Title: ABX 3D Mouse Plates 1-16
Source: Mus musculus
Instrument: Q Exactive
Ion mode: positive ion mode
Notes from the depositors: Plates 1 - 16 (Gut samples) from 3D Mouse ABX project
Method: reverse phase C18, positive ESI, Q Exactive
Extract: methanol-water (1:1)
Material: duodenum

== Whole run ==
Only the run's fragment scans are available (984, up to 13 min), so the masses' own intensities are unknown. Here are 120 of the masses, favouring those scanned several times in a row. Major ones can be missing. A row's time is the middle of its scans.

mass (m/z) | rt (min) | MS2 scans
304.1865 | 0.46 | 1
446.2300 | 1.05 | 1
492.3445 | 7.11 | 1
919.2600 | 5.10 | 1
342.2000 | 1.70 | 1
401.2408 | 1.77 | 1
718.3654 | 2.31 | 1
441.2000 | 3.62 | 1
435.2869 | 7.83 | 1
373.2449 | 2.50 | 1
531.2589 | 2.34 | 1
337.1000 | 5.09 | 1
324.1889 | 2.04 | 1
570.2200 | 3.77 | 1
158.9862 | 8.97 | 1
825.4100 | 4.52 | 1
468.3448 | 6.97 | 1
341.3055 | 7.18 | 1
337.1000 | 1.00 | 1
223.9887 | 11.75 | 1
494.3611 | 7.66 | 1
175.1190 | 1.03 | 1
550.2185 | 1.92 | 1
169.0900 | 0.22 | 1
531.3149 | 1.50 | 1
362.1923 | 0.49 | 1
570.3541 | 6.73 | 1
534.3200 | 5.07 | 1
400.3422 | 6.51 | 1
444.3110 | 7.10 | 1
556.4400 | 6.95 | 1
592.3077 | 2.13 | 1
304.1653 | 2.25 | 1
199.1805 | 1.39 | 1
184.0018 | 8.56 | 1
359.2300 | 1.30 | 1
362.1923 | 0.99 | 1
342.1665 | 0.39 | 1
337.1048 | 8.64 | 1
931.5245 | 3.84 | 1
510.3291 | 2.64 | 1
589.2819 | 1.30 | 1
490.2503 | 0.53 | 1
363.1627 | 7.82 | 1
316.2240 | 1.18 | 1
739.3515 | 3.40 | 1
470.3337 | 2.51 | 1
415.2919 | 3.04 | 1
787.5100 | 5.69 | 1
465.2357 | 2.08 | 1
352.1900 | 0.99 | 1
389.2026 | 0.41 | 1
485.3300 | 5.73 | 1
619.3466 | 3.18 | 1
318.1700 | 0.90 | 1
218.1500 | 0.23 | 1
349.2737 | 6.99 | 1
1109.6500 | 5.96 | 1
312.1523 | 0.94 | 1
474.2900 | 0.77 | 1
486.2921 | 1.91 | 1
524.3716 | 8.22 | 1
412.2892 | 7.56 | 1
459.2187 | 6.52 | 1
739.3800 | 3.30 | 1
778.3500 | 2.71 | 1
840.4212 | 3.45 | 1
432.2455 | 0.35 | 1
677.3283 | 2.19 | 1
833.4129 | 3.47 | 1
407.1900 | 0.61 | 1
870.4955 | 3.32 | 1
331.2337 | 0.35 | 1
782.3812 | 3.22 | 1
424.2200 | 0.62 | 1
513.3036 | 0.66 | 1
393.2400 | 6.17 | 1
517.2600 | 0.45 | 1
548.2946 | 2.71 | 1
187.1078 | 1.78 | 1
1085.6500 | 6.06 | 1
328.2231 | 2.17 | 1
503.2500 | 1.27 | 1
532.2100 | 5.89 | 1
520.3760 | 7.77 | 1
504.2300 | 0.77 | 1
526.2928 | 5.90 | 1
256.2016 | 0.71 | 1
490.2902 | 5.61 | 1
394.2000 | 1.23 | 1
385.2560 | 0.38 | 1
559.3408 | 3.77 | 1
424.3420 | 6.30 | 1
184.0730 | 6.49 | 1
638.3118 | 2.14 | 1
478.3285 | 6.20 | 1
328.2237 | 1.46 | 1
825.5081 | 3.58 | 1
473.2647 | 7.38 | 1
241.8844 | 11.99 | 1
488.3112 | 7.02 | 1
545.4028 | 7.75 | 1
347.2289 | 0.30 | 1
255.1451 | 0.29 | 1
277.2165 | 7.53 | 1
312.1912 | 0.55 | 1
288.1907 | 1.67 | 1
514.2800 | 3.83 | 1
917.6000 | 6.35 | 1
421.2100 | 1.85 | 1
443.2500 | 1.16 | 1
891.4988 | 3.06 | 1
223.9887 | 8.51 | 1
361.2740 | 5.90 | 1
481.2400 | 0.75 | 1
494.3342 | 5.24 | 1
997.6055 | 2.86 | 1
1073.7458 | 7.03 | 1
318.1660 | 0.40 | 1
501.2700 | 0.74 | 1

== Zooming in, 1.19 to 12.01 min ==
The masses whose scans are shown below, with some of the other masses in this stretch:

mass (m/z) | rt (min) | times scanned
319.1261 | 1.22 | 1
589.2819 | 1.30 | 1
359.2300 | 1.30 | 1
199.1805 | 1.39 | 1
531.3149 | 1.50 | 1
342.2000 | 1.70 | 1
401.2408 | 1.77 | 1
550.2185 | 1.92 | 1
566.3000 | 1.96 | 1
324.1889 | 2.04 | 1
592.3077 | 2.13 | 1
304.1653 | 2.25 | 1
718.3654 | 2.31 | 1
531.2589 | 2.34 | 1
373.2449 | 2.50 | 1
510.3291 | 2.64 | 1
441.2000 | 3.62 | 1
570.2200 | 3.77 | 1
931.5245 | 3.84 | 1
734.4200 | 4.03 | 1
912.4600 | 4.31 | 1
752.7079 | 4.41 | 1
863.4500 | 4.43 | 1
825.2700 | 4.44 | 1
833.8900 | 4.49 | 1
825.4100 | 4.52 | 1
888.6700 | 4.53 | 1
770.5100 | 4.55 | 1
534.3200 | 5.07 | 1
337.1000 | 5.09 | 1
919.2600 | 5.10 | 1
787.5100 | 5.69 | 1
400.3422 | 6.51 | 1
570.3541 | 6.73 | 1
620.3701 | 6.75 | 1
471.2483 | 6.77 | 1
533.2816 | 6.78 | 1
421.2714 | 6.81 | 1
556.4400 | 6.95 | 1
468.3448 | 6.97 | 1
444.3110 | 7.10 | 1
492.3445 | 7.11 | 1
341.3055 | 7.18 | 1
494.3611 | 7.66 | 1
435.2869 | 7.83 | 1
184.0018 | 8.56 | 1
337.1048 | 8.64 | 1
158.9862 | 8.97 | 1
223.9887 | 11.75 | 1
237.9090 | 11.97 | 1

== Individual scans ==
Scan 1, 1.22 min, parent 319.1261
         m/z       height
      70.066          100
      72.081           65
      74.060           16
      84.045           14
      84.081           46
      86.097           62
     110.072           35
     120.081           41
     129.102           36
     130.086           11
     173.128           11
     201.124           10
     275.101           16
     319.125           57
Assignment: Ion formula probably C14H20N2NaO5+. Another ion of the same compound would help confirm this. (p = 0.74).
Peak assignments: m/z 319.125 C14H20N2NaO5+ precursor | m/z 275.101 C12H16N2NaO4+ (loss of C2H4O) | m/z 201.124 C9H17N2O3+ | m/z 173.128 C8H17N2O2+ | m/z 130.086 C6H12NO2+ | m/z 120.081 C8H10N+ | m/z 86.097 C5H12N+ | m/z 84.081 C5H10N+ | m/z 84.045 C4H6NO+ | m/z 74.060 C3H8NO+ | m/z 72.081 C4H10N+ | m/z 70.066 C4H8N+

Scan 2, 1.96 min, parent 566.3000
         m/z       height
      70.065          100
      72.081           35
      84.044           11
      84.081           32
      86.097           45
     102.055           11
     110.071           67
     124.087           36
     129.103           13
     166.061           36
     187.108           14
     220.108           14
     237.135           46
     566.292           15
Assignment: By mass alone: 124.087 C6H10N3+, 110.071 C5H8N3+, 102.055 C4H8NO2+, 86.097 C5H12N+, 84.081 C5H10N+, 84.044 C4H6NO+, 72.081 C4H10N+, 70.065 C4H8N+. Commonly read as 110.071 (histidine immonium), 86.097 (leucine or isoleucine immonium), 84.081 (lysine or pipecolate immonium), though other structures fit. Candidate ion formulas, none certain: C27H44N5O6S+ 0.10. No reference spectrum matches.

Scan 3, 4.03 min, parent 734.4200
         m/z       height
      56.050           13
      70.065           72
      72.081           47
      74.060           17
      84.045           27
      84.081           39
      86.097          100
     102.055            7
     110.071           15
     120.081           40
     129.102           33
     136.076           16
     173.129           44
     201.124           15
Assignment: By mass alone: 173.129 C8H17N2O2+, 136.076 C8H10NO+, 120.081 C8H10N+, 110.071 C5H8N3+, 102.055 C4H8NO2+, 86.097 C5H12N+, 84.081 C5H10N+, 84.045 C4H6NO+, 74.060 C3H8NO+, 72.081 C4H10N+, 70.065 C4H8N+, 56.050 C3H6N+. Commonly read as 136.076 (tyrosine immonium), 120.081 (phenylalanine immonium), 110.071 (histidine immonium), though other structures fit. No formula scored well. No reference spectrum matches.

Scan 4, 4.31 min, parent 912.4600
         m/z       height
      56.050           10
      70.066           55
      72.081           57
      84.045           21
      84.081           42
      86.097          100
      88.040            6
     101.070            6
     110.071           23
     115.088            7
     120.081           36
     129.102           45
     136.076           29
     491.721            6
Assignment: By mass alone: 136.076 C8H10NO+, 120.081 C8H10N+, 110.071 C5H8N3+, 101.070 C4H9N2O+, 88.040 C3H6NO2+, 86.097 C5H12N+, 84.081 C5H10N+, 84.045 C4H6NO+, 72.081 C4H10N+, 70.066 C4H8N+, 56.050 C3H6N+. Commonly read as 136.076 (tyrosine immonium), 120.081 (phenylalanine immonium), 110.071 (histidine immonium), though other structures fit. No formula scored well. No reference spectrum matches.

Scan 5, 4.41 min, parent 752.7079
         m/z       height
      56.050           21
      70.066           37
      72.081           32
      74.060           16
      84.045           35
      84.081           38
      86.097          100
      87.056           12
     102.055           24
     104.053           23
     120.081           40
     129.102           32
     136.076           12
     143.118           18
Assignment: By mass alone: 143.118 C7H15N2O+, 136.076 C8H10NO+, 120.081 C8H10N+, 102.055 C4H8NO2+, 87.056 C3H7N2O+, 86.097 C5H12N+, 84.081 C5H10N+, 84.045 C4H6NO+, 74.060 C3H8NO+, 72.081 C4H10N+, 70.066 C4H8N+, 56.050 C3H6N+. Commonly read as 120.081 (phenylalanine immonium), 86.097 (leucine or isoleucine immonium), 84.081 (lysine or pipecolate immonium), though other structures fit. Candidate ion formulas, none certain: C46H94N3O2S+ 0.08. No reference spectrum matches.

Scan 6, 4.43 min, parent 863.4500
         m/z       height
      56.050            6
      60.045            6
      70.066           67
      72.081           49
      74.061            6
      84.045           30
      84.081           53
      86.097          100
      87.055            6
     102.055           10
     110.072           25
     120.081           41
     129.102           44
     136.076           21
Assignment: By mass alone: 136.076 C8H10NO+, 120.081 C8H10N+, 110.072 C5H8N3+, 102.055 C4H8NO2+, 87.055 C3H7N2O+, 86.097 C5H12N+, 84.081 C5H10N+, 84.045 C4H6NO+, 74.061 C3H8NO+, 72.081 C4H10N+, 70.066 C4H8N+, 60.045 C2H6NO+, 56.050 C3H6N+. Commonly read as 136.076 (tyrosine immonium), 120.081 (phenylalanine immonium), 110.072 (histidine immonium), though other structures fit. No formula scored well. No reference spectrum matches.

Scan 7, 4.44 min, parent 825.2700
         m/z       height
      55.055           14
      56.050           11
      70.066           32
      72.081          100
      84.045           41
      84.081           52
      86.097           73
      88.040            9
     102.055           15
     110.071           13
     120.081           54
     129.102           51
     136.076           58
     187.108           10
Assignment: By mass alone: 136.076 C8H10NO+, 120.081 C8H10N+, 110.071 C5H8N3+, 102.055 C4H8NO2+, 88.040 C3H6NO2+, 86.097 C5H12N+, 84.081 C5H10N+, 84.045 C4H6NO+, 72.081 C4H10N+, 70.066 C4H8N+, 56.050 C3H6N+, 55.055 C4H7+. Commonly read as 136.076 (tyrosine immonium), 120.081 (phenylalanine immonium), 86.097 (leucine or isoleucine immonium), though other structures fit. No formula scored well. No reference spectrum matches.

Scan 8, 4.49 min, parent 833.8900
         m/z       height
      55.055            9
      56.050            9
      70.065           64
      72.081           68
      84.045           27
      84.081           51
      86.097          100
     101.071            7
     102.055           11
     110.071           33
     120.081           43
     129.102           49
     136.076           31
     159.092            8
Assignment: By mass alone: 159.092 C10H11N2+, 136.076 C8H10NO+, 120.081 C8H10N+, 110.071 C5H8N3+, 102.055 C4H8NO2+, 101.071 C4H9N2O+, 86.097 C5H12N+, 84.081 C5H10N+, 84.045 C4H6NO+, 72.081 C4H10N+, 70.065 C4H8N+, 56.050 C3H6N+, 55.055 C4H7+. Commonly read as 136.076 (tyrosine immonium), 120.081 (phenylalanine immonium), 110.071 (histidine immonium), though other structures fit. No formula scored well. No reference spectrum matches.

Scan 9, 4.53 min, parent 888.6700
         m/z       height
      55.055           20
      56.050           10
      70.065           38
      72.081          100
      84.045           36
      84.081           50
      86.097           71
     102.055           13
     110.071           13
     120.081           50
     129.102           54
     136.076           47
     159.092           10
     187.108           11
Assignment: By mass alone: 159.092 C10H11N2+, 136.076 C8H10NO+, 120.081 C8H10N+, 110.071 C5H8N3+, 102.055 C4H8NO2+, 86.097 C5H12N+, 84.081 C5H10N+, 84.045 C4H6NO+, 72.081 C4H10N+, 70.065 C4H8N+, 56.050 C3H6N+, 55.055 C4H7+. Commonly read as 136.076 (tyrosine immonium), 120.081 (phenylalanine immonium), 86.097 (leucine or isoleucine immonium), though other structures fit. No formula scored well. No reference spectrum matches.

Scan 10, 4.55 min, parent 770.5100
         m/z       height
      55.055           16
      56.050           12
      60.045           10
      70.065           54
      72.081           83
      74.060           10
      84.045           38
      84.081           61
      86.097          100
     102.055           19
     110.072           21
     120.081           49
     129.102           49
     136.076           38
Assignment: By mass alone: 136.076 C8H10NO+, 120.081 C8H10N+, 102.055 C4H8NO2+, 86.097 C5H12N+, 84.081 C5H10N+, 84.045 C4H6NO+, 74.060 C3H8NO+, 72.081 C4H10N+, 70.065 C4H8N+, 60.045 C2H6NO+, 56.050 C3H6N+, 55.055 C4H7+. Commonly read as 136.076 (tyrosine immonium), 120.081 (phenylalanine immonium), 86.097 (leucine or isoleucine immonium), though other structures fit. No formula scored well. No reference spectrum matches.

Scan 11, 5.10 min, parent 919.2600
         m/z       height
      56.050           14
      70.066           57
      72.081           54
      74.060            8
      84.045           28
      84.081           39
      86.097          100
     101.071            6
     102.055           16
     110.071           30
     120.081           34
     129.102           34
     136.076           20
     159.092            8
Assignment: By mass alone: 159.092 C10H11N2+, 136.076 C8H10NO+, 120.081 C8H10N+, 110.071 C5H8N3+, 102.055 C4H8NO2+, 101.071 C4H9N2O+, 86.097 C5H12N+, 84.081 C5H10N+, 84.045 C4H6NO+, 74.060 C3H8NO+, 72.081 C4H10N+, 70.066 C4H8N+, 56.050 C3H6N+. Commonly read as 136.076 (tyrosine immonium), 120.081 (phenylalanine immonium), 110.071 (histidine immonium), though other structures fit. No formula scored well. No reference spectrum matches.

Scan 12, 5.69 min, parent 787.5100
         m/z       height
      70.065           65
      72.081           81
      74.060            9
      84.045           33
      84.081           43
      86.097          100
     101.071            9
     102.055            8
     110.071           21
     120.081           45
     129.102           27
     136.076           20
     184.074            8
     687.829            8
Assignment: By mass alone: 136.076 C8H10NO+, 120.081 C8H10N+, 110.071 C5H8N3+, 102.055 C4H8NO2+, 101.071 C4H9N2O+, 86.097 C5H12N+, 84.081 C5H10N+, 84.045 C4H6NO+, 74.060 C3H8NO+, 72.081 C4H10N+, 70.065 C4H8N+. Commonly read as 136.076 (tyrosine immonium), 120.081 (phenylalanine immonium), 110.071 (histidine immonium), though other structures fit. No formula scored well. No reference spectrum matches.

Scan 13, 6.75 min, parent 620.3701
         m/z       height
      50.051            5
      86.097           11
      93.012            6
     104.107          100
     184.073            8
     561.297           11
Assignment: A weak lead: LPC 24:5, C32H56NO7P, [M+Na]+. (p = 0.68).
Peak assignments: m/z 561.297 C29H47NaO7P+ (loss of C3H9N) | m/z 104.107 C5H14NO+ | m/z 86.097 C5H12N+

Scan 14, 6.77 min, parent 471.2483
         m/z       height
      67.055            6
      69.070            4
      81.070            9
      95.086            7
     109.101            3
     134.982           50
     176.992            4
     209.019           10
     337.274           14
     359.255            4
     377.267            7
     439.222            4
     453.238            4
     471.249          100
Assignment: [M+Na]+ of C22H41O7P; a weak lead is CCCCCC=CCC=CCCCCCCCC(=O)OCC(O)COP(=O)(O)OC or something close to it. (p = 0.57).
Peak assignments: m/z 471.249 C22H41NaO7P+ precursor | m/z 453.238 C22H39NaO6P+ (loss of H2O) | m/z 439.222 C21H37NaO6P+ (loss of CH4O) | m/z 377.267 C21H38NaO4+ (loss of CH3O3P) | m/z 359.255 C21H36NaO3+ | m/z 337.274 C21H37O3+ | m/z 209.019 C4H11NaO6P+ | m/z 176.992 C3H7NaO5P+ | m/z 134.982 CH5NaO4P+ | m/z 109.101 C8H13+ | m/z 95.086 C7H11+ | m/z 81.070 C6H9+ | m/z 69.070 C5H9+ | m/z 67.055 C5H7+

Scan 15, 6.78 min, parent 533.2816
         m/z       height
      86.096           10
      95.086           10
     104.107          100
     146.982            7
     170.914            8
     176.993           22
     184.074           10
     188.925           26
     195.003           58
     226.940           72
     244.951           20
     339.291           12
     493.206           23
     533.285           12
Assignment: By mass alone: 104.107 C5H14NO+, 95.086 C7H11+, 86.096 C5H12N+. Commonly read as 104.107 (choline), though other structures fit. No formula scored well. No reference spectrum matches.

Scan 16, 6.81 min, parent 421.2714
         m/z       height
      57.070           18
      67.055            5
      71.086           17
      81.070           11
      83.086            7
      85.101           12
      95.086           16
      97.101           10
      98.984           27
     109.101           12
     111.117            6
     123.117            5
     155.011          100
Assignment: Ion formula probably C21H42O6P+. (p = 0.74). Likely class: Glycerophospholipids.
Peak assignments: m/z 155.011 C3H8O5P+ | m/z 123.117 C9H15+ | m/z 111.117 C8H15+ | m/z 109.101 C8H13+ | m/z 98.984 H4O4P+ | m/z 97.101 C7H13+ | m/z 95.086 C7H11+ | m/z 85.101 C6H13+ | m/z 83.086 C6H11+ | m/z 81.070 C6H9+ | m/z 71.086 C5H11+ | m/z 67.055 C5H7+ | m/z 57.070 C4H9+
Possible structures for C21H41O6P [M+H]+ (probability): 41% CPA(18:0/0:0), CCCCCCCCCCCCCCCCCC(=O)OCC1COP(=O)(O)O1 | 59% something else

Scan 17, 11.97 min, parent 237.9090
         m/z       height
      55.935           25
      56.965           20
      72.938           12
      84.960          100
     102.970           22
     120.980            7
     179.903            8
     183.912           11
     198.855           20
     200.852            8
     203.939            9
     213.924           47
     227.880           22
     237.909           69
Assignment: Reads as inorganic or metal-containing ion. (p = 0.80)

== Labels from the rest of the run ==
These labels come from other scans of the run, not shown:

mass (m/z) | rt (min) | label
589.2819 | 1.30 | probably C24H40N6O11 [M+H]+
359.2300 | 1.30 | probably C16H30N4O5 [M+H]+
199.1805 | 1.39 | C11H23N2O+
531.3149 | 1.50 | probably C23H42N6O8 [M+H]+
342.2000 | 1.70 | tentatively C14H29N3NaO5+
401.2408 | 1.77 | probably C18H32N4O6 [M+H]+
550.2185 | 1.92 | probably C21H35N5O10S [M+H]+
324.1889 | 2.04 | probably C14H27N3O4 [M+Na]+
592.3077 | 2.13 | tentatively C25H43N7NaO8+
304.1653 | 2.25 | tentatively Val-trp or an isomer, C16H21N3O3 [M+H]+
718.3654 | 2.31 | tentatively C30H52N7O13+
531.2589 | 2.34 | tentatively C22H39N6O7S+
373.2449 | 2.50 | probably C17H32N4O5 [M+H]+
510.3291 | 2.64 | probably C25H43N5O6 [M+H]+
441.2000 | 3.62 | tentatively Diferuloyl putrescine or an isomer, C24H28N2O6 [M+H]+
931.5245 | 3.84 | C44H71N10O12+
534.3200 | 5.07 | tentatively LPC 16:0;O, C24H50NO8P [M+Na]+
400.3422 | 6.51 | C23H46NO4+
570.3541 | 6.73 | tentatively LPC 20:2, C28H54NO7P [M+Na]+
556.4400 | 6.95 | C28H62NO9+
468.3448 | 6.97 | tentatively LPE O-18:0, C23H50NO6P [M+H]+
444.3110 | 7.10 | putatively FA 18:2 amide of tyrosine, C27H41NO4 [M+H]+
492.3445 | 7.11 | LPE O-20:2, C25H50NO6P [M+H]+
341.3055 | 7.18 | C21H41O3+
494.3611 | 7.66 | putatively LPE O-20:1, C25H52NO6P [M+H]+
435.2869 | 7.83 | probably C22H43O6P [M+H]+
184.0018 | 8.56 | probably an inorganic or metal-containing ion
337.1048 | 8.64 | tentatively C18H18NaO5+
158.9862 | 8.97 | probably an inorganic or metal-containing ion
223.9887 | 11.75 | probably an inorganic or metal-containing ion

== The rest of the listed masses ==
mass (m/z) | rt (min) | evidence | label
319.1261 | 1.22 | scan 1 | tentatively C14H20N2NaO5+
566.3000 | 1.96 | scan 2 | unknown
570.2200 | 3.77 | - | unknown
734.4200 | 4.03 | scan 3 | unknown
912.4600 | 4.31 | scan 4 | unknown
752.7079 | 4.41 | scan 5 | unknown
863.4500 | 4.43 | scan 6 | unknown
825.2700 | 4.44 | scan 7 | unknown
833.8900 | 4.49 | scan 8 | unknown
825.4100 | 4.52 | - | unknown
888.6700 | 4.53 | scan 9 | unknown
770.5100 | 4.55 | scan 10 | unknown
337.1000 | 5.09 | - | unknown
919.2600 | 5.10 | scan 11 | unknown
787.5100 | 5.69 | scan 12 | unknown
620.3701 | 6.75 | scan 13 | tentatively LPC 24:5, C32H56NO7P [M+Na]+
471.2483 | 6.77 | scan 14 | tentatively CCCCCC=CCC=CCCCCCCCC(=O)OCC(O)COP(=O)(O)OC or an isomer, C22H41O7P [M+Na]+
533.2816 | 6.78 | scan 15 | unknown
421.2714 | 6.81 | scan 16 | tentatively C21H42O6P+
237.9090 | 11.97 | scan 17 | probably an inorganic or metal-containing ion